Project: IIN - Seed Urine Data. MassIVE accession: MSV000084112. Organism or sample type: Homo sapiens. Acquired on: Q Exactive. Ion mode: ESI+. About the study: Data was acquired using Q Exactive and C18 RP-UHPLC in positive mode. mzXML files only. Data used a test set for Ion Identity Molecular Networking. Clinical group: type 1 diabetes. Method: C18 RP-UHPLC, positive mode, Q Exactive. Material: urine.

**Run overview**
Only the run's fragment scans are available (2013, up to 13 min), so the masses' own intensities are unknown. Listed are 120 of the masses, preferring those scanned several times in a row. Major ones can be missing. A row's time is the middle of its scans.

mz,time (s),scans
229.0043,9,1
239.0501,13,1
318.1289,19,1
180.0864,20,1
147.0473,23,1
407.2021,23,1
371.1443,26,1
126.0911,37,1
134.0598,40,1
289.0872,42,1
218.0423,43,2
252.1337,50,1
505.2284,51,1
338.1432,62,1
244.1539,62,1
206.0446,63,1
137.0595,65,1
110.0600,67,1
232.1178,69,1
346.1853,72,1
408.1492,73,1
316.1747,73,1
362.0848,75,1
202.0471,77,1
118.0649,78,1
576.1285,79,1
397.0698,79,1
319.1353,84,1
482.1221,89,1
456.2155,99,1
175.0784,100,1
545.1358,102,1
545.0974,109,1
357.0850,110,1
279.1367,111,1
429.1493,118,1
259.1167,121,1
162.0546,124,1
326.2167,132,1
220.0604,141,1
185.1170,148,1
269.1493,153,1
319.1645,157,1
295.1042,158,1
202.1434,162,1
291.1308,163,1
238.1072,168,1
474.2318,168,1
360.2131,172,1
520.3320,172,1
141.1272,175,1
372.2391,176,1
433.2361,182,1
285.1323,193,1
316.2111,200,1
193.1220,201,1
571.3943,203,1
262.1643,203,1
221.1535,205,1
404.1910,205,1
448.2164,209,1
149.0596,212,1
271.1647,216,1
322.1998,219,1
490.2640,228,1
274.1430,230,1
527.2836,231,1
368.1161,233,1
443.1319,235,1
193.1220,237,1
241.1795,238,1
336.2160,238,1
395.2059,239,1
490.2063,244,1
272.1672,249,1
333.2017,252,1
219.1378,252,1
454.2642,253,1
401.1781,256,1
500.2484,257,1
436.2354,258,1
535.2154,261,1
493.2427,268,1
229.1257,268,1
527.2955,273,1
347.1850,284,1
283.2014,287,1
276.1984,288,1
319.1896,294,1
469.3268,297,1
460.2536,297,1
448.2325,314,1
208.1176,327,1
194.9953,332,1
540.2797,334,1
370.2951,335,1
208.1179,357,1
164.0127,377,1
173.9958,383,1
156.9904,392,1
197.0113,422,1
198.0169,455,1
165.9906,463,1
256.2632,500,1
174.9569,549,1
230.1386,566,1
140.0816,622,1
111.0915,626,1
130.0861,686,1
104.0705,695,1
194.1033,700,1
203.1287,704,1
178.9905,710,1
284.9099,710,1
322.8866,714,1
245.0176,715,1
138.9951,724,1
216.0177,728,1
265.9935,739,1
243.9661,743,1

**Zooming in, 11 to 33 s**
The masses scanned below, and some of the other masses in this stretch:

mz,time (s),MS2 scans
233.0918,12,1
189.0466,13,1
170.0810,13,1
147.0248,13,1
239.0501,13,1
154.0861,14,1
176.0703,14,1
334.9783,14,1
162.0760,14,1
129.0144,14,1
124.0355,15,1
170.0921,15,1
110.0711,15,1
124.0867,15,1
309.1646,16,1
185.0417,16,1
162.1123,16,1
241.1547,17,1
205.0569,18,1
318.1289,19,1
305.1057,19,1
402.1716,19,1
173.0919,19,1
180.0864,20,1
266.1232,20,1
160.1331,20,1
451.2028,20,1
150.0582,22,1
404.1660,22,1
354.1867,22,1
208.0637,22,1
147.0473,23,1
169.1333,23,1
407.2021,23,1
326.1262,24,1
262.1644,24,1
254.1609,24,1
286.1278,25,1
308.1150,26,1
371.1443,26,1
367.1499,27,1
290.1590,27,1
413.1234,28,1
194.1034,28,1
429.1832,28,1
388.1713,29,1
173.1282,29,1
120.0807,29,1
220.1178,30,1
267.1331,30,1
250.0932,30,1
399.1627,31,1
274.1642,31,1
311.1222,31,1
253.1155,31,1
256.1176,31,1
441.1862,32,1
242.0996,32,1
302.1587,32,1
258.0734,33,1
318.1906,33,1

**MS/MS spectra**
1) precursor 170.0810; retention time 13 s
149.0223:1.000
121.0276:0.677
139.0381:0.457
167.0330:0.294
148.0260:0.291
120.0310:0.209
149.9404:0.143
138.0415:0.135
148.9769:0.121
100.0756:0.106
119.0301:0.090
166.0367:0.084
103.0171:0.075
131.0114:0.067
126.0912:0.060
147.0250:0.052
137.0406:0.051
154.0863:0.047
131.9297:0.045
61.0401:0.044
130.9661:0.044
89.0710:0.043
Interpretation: Tentative composition C8H12NO3+. Much of the strong signal is not assigned to this ion.

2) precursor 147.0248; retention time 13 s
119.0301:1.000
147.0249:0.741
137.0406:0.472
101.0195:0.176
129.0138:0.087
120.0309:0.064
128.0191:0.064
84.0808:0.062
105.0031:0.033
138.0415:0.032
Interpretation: Probably not a sample metabolite as such: magnesium adduct ion, MgC2H7N2O4+.

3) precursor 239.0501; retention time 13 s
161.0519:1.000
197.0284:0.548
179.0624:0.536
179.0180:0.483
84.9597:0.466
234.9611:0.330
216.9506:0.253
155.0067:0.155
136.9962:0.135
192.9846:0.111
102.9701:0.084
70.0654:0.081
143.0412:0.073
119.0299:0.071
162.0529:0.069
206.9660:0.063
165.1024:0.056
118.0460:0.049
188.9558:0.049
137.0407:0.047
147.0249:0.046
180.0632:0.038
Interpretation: Fragments with one fitting formula: 70.0654 C4H8N+.

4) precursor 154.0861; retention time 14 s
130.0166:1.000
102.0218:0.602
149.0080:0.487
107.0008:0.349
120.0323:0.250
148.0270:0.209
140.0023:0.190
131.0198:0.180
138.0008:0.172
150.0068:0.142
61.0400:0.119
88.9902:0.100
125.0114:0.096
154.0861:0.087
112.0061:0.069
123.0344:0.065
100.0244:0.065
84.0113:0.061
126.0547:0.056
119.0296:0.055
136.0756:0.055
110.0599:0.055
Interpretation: Ion formula C8H12NO2+; adduct and structure open. A better scan would help confirm this. Much of the strong signal is not assigned to this ion.

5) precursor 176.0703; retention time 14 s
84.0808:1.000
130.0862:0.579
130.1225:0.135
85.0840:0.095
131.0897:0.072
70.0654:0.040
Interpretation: Tentative composition C10H10NO2+.

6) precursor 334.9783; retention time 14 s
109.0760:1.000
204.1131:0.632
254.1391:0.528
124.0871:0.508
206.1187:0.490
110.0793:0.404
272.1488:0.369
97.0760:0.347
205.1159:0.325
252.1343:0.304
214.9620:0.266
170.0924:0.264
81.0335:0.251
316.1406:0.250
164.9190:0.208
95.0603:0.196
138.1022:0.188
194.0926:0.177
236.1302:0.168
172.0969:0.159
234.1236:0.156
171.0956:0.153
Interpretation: Reads as inorganic or metal-containing ion. A better scan would help confirm this.

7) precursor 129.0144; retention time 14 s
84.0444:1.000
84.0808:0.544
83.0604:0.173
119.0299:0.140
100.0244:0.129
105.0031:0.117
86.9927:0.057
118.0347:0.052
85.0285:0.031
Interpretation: Probably not a sample metabolite as such: magnesium adduct ion, MgC2H5N2O3+. A better scan would help confirm this.

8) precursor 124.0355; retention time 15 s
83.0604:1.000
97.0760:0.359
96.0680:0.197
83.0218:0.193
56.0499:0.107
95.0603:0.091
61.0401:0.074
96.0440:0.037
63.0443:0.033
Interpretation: Fragments with one fitting formula: 56.0499 C3H6N+.

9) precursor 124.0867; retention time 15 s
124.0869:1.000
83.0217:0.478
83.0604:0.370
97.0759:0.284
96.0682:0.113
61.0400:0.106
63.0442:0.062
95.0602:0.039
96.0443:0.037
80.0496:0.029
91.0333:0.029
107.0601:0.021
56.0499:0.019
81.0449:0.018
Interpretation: Ion formula C6H10N3+; adduct and structure open.
Peak assignments:
56.0499 C3H6N+ (loss of C3H4N2)
80.0496 C5H6N+ (loss of CH4N2)
83.0604 C4H7N2+ (loss of C2H3N)
95.0602 C5H7N2+ (loss of CH3N)
97.0759 C5H9N2+ (loss of HCN)
107.0601 C6H7N2+ (loss of NH3)
124.0869 C6H10N3+ (precursor)

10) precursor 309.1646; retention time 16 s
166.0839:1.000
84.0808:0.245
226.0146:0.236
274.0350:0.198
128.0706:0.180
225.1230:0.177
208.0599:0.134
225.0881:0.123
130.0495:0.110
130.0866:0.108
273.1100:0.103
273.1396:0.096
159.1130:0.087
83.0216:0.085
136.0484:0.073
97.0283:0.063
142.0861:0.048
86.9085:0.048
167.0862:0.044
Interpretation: Tentatively fructosyl-lysine, NC(CCCCNCC(=O)C(O)C(O)C(O)CO)C(=O)O or a related isomer (C12H24N2O7, [M+H]+).
Structure candidates for C12H24N2O7 [M+H]+, most likely first:
0.33 fructosyl-lysine, NC(CCCCNCC(=O)C(O)C(O)C(O)CO)C(=O)O
0.67 none of these
Peak assignments:
84.0808 C5H10N+
97.0283 C5H5O2+
128.0706 C6H10NO2+ (loss of C6H15NO5)
130.0495 C5H8NO3+ (loss of C7H17NO4)
130.0866 C6H12NO2+ (loss of C6H13NO5)
142.0861 C7H12NO2+ (loss of C5H13NO5)
159.1130 C7H15N2O2+ (loss of C5H10O5)
225.1230 C11H17N2O3+

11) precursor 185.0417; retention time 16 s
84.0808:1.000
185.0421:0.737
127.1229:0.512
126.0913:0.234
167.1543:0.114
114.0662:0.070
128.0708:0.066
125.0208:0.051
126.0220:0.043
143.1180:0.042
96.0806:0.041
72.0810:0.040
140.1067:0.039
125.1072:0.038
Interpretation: Fragments with one fitting formula: 114.0662 C4H8N3O+.

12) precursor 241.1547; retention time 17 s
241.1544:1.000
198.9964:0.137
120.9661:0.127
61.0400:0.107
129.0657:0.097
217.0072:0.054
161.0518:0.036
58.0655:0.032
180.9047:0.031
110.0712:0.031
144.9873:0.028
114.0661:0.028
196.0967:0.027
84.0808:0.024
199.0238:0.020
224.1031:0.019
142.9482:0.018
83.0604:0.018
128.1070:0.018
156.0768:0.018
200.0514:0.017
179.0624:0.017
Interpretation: Neutral losses: C2H7N to 196.0967. Fragments with one fitting formula: 129.0657 C5H9N2O2+, 128.1070 C7H14NO+, 84.0808 C5H10N+, 83.0604 C4H7N2+, 58.0655 C3H8N+. Often a marker: 84.0808 (lysine or pipecolate immonium); isomers are possible.

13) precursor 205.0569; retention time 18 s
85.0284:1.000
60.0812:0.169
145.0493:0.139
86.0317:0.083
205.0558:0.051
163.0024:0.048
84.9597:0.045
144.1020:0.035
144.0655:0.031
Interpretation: Fragments with one fitting formula: 85.0284 C4H5O2+. Often a marker: 85.0284 (the acylcarnitine marker); isomers are possible.

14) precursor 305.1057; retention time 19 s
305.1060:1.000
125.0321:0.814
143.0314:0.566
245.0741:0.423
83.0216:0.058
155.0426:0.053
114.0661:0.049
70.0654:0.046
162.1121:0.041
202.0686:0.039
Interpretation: Fragments with one fitting formula: 114.0661 C4H8N3O+, 70.0654 C4H8N+.

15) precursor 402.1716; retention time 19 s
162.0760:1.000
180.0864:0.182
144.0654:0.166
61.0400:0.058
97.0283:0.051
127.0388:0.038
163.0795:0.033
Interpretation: C13H28N3O11+; most likely C13H24N2O11 as [M+NH4]+. No structure assigned.
Structure candidates for C13H24N2O11 [M+NH4]+, most likely first:
0.16 NC(=O)NC1OC(CO)C(OC2OC(CO)C(O)C(O)C2O)C(O)C1O
0.07 1,3-bis[3,4,5-trihydroxy-6-(hydroxymethyl)oxan-2-yl]urea, O=C(NC1OC(CO)C(O)C(O)C1O)NC1OC(CO)C(O)C(O)C1O
0.77 none of these
Peak assignments:
97.0283 C5H5O2+
144.0654 C6H10NO3+
162.0760 C6H12NO4+
180.0864 C6H14NO5+

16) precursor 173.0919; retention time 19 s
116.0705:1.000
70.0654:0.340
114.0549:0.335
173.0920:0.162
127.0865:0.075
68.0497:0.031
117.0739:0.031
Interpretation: [M+H]+ of C7H12N2O3; probably Glycyl-L-proline, NCC(=O)N1CCCC1C(=O)O or a near isomer. Likely class: Carboxylic acids and derivatives.
Peak assignments:
70.0654 C4H8N+ (loss of C3H5NO3)
114.0549 C5H8NO2+ (loss of C2H5NO)
116.0705 C5H10NO2+ (loss of C2H3NO)
127.0865 C6H11N2O+ (loss of CH2O2)
173.0920 C7H13N2O3+ (precursor)

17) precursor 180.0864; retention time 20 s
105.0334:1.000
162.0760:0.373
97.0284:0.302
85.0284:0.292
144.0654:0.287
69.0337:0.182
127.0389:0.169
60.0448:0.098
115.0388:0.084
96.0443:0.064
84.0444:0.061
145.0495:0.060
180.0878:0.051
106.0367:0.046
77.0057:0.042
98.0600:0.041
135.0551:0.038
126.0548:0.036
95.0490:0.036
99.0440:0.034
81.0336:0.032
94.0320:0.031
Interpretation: C6H14NO5+; most likely C6H13NO5 as [M+H]+. No structure assigned. Likely class: Organooxygen compounds.
Structure candidates for C6H13NO5 [M+H]+, most likely first:
0.10 2-amino-6-(hydroxymethyl)oxane-3,4,5-triol, NC1OC(CO)C(O)C(O)C1O
0.10 3-amino-3-deoxy-glucopyranose, NC1C(O)C(O)OC(CO)C1O
0.05 6-(aminomethyl)oxane-2,3,4,5-tetrol, NCC1OC(O)C(O)C(O)C1O
0.04 2-[amino(hydroxy)methyl]-5-(hydroxymethyl)oxolane-3,4-diol, NC(O)C1OC(CO)C(O)C1O
0.71 none of these
Peak assignments:
60.0448 C2H6NO+ (loss of C4H8O4)
69.0337 C4H5O+
84.0444 C4H6NO+
85.0284 C4H5O2+
96.0443 C5H6NO+
97.0284 C5H5O2+
98.0600 C5H8NO+
115.0388 C5H7O3+
127.0389 C6H7O3+ (loss of 2 H2O + NH3)
144.0654 C6H10NO3+ (loss of 2 H2O)
145.0495 C6H9O4+ (loss of H2O + NH3)
162.0760 C6H12NO4+ (loss of H2O)
180.0878 C6H14NO5+ (precursor)

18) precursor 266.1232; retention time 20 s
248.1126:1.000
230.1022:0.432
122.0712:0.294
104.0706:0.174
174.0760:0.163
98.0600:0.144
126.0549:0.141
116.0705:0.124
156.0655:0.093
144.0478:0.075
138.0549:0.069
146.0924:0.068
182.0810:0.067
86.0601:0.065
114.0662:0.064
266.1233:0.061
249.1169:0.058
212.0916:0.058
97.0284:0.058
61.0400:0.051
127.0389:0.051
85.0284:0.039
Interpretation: Tentatively 1-[(3-carboxypropyl)amino]-1-deoxy-fructofuranose, O=C(O)CCCNCC1(O)OC(CO)C(O)C1O or a related isomer (C10H19NO7, [M+H]+). Likely class: Carboxylic acids and derivatives.
Structure candidates for C10H19NO7 [M+H]+, most likely first:
0.37 1-[(3-carboxypropyl)amino]-1-deoxy-fructofuranose, O=C(O)CCCNCC1(O)OC(CO)C(O)C1O
0.03 O=C(O)CCCNCC1(O)OCC(O)C(O)C1O
0.60 none of these
Peak assignments:
86.0601 C4H8NO+ (loss of C6H12O6)
97.0284 C5H5O2+
98.0600 C5H8NO+ (loss of C5H12O6)
104.0706 C4H10NO2+ (loss of C6H10O5)
116.0705 C5H10NO2+ (loss of C5H10O5)
126.0549 C6H8NO2+
127.0389 C6H7O3+
138.0549 C7H8NO2+
156.0655 C7H10NO3+
174.0760 C7H12NO4+ (loss of C3H8O3)
182.0810 C9H12NO3+
212.0916 C10H14NO4+ (loss of 3 H2O)
230.1022 C10H16NO5+ (loss of 2 H2O)
248.1126 C10H18NO6+ (loss of H2O)
266.1233 C10H20NO7+ (precursor)

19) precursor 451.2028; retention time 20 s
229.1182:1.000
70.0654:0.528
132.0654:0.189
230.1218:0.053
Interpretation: Fragments with one fitting formula: 132.0654 C5H10NO3+, 70.0654 C4H8N+. Often a marker: 70.0654 (proline immonium); isomers are possible.

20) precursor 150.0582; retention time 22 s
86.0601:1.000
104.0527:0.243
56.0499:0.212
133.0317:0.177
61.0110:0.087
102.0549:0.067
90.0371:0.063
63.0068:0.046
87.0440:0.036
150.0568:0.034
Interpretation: [M+H]+ of C5H11NO2S; best candidate, uncertain: Methionine, CSCCC(N)C(=O)O.
Structure candidates for C5H11NO2S [M+H]+, most likely first:
0.56 Methionine, CSCCC(N)C(=O)O
0.44 none of these
Peak assignments:
56.0499 C3H6N+ (loss of C2H6O2S)
61.0110 C2H5S+ (loss of C3H7NO2)
86.0601 C4H8NO+ (loss of CH4OS)
90.0371 C3H8NS+ (loss of C2H4O2)
102.0549 C4H8NO2+ (loss of CH4S)
104.0527 C4H10NS+ (loss of CH2O2)
133.0317 C5H9O2S+ (loss of NH3)
150.0568 C5H12NO2S+ (precursor)

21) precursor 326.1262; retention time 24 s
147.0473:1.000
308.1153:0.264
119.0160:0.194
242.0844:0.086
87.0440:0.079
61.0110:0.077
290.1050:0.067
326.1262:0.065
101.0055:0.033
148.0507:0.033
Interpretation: C12H24NO7S+; most likely C12H23NO7S as [M+H]+. No structure assigned.
Peak assignments:
61.0110 C2H5S+
87.0440 C4H7O2+
119.0160 C4H7O2S+
147.0473 C6H11O2S+ (loss of C6H13NO5)
242.0844 C11H16NO3S+
290.1050 C12H20NO5S+ (loss of 2 H2O)
308.1153 C12H22NO6S+ (loss of H2O)
326.1262 C12H24NO7S+ (precursor)

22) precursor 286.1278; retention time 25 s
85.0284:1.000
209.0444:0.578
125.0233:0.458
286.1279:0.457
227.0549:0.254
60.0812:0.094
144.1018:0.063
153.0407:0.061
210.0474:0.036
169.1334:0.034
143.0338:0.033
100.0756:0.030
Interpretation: Ion formula C13H20NO6+; adduct and structure open.
Peak assignments:
60.0812 C3H10N+
85.0284 C4H5O2+
125.0233 C6H5O3+ (loss of C7H15NO3)
144.1018 C7H14NO2+ (loss of C6H6O4)
209.0444 C10H9O5+
227.0549 C10H11O6+ (loss of C3H9N)
286.1279 C13H20NO6+ (precursor)

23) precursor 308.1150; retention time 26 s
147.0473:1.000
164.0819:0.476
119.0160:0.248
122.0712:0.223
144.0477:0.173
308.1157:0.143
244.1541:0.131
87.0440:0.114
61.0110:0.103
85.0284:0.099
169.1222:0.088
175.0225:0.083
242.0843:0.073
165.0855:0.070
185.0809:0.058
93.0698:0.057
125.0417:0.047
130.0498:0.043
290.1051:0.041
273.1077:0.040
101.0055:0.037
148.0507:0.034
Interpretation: Appears at about the same time as scan 21, and the two masses fit one molecule, C12H23NO7S, as [M+H]+ there and [M+H-H2O]+ here. So this ion is probably C12H22NO6S+.
Peak assignments:
61.0110 C2H5S+
85.0284 C4H5O2+
87.0440 C4H7O2+
93.0698 C7H9+
119.0160 C4H7O2S+ (loss of C8H15NO4)
125.0417 C7H9S+ (loss of C5H13NO6)
130.0498 C5H8NO3+ (loss of C7H14O3S)
144.0477 C6H10NOS+ (loss of C6H12O5)
147.0473 C6H11O2S+ (loss of C6H11NO4)
169.1222 C10H17O2+ (loss of C2H5NO4S)
185.0809 C9H13O4+ (loss of C3H9NO2S)
242.0843 C11H16NO3S+
244.1541 C12H22NO4+ (loss of O2S)
290.1051 C12H20NO5S+ (loss of H2O)
308.1157 C12H22NO6S+ (precursor)

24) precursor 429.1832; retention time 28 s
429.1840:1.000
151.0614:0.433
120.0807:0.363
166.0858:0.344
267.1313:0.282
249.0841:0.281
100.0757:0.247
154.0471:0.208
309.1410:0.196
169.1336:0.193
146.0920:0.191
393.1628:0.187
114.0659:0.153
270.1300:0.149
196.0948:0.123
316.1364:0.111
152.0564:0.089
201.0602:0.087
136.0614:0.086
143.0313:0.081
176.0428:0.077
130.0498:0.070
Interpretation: C17H30N2NaO9+; most likely C17H30N2O9 as [M+Na]+. No structure assigned. Another ion of the same compound would help confirm this.
Peak assignments:
100.0757 C5H10NO+
120.0807 C8H10N+
130.0498 C5H8NO3+
143.0313 C4H8NaO4+
154.0471 C5H9NNaO3+
166.0858 C9H12NO2+
169.1336 C9H17N2O+
196.0948 C8H15NNaO3+
201.0602 C5H13O8+
249.0841 C10H14N2NaO4+ (loss of C7H16O5)
267.1313 C11H20N2NaO4+ (loss of C6H10O5)
270.1300 C11H21NNaO5+ (loss of C6H9NO4)
309.1410 C13H22N2NaO5+ (loss of C4H8O4)
316.1364 C12H23NNaO7+ (loss of C5H7NO2)
429.1840 C17H30N2NaO9+ (precursor)

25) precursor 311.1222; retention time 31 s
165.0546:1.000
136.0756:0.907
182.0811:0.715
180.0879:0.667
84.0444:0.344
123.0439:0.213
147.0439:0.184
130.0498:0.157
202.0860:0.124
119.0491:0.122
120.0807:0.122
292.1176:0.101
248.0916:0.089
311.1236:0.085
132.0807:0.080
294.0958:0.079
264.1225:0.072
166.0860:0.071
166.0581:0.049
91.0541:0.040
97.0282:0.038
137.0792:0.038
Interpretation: Tentative: Glutamyltyrosine (C14H18N2O6, [M+H]+), NC(CCC(O)=NC(Cc1ccc(O)cc1)C(=O)O)C(=O)O, or a close isomer. (Carboxylic acids and derivatives).
Peak assignments:
84.0444 C4H6NO+
119.0491 C8H7O+ (loss of C6H12N2O5)
123.0439 C7H7O2+ (loss of C7H12N2O4)
130.0498 C5H8NO3+ (loss of C9H11NO3)
136.0756 C8H10NO+ (loss of C6H9NO5)
147.0439 C9H7O2+ (loss of C5H12N2O4)
165.0546 C9H9O3+ (loss of C5H10N2O3)
182.0811 C9H12NO3+ (loss of C5H7NO3)
202.0860 C12H12NO2+ (loss of C2H7NO4)
248.0916 C13H14NO4+ (loss of CH5NO2)
294.0958 C14H16NO6+ (loss of NH3)
311.1236 C14H19N2O6+ (precursor)

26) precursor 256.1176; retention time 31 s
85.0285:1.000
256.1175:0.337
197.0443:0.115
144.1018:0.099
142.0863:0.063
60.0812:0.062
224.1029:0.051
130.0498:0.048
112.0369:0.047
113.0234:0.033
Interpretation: Ion formula C12H18NO5+; adduct and structure open.
Peak assignments:
60.0812 C3H10N+ (loss of C9H8O5)
85.0285 C4H5O2+ (loss of C8H13NO3)
130.0498 C5H8NO3+ (loss of C7H10O2)
142.0863 C7H12NO2+ (loss of C5H6O3)
144.1018 C7H14NO2+ (loss of C5H4O3)
197.0443 C9H9O5+ (loss of C3H9N)
256.1175 C12H18NO5+ (precursor)

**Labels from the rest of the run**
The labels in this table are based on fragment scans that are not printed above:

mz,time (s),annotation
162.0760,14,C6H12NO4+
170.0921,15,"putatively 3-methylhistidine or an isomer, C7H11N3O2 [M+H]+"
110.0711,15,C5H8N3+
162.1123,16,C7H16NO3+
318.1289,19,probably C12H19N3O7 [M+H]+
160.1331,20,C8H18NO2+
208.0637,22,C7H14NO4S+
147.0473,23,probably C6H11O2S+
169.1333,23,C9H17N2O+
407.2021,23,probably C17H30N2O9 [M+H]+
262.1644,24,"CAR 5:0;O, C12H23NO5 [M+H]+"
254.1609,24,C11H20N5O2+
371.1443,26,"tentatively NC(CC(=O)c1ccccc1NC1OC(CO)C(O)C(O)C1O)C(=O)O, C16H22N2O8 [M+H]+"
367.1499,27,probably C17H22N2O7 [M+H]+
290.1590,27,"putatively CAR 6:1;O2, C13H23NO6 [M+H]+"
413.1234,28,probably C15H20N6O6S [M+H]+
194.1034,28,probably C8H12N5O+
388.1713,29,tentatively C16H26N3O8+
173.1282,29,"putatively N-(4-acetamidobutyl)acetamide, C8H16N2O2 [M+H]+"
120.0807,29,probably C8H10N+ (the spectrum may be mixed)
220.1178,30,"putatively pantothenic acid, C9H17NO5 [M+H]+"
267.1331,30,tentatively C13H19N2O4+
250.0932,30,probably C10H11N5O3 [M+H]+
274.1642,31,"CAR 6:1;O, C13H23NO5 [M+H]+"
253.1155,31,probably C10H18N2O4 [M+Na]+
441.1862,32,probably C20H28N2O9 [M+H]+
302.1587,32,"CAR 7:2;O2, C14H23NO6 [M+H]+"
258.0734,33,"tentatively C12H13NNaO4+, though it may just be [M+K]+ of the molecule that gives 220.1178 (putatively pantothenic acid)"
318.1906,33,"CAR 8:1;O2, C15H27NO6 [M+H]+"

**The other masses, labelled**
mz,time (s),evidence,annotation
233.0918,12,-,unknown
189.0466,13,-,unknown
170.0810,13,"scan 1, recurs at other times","tentatively C8H12NO3+ (the spectrum may be mixed) (perhaps background, or a peak's tail)"
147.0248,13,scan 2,probably a magnesium adduct ion
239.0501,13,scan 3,unknown
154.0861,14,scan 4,probably C8H12NO2+ (the spectrum may be mixed)
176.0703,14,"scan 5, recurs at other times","tentatively C10H10NO2+ (perhaps background, or a peak's tail)"
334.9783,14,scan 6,probably an inorganic or metal-containing ion
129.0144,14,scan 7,probably a magnesium adduct ion
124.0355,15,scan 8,unknown
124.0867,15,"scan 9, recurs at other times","C6H10N3+ (perhaps background, or a peak's tail)"
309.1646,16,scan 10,"tentatively fructosyl-lysine or an isomer, C12H24N2O7 [M+H]+"
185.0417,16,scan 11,unknown
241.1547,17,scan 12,unknown
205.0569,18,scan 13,unknown
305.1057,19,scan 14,unknown
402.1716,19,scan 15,probably C13H24N2O11 [M+NH4]+
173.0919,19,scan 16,"likely Glycyl-L-proline or an isomer, C7H12N2O3 [M+H]+"
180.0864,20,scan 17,probably C6H13NO5 [M+H]+
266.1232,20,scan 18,"tentatively 1-[(3-carboxypropyl)amino]-1-deoxy-fructofuranose or an isomer, C10H19NO7 [M+H]+"
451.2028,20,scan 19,unknown
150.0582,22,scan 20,"tentatively Methionine, C5H11NO2S [M+H]+"
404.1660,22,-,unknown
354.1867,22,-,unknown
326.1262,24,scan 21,probably C12H23NO7S [M+H]+
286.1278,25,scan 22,C13H20NO6+
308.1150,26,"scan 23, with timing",probably [M+H-H2O]+ of the molecule that gives 326.1262 (C12H23NO7S)
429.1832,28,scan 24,probably C17H30N2O9 [M+Na]+
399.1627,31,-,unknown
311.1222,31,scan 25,"tentatively Glutamyltyrosine or an isomer, C14H18N2O6 [M+H]+"
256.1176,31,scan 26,C12H18NO5+
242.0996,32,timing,probably [M+Na]+ of the molecule that gives 220.1178 (putatively pantothenic acid)

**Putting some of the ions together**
- At 24 s, 2 masses probably come from one molecule, C12H23NO7S: 326.1262 [M+H]+ and 308.1150 [M+H-H2O]+.
- At 30 s, 2 masses probably come from one molecule, putatively pantothenic acid (C9H17NO5): 220.1178 [M+H]+ and 242.0996 [M+Na]+.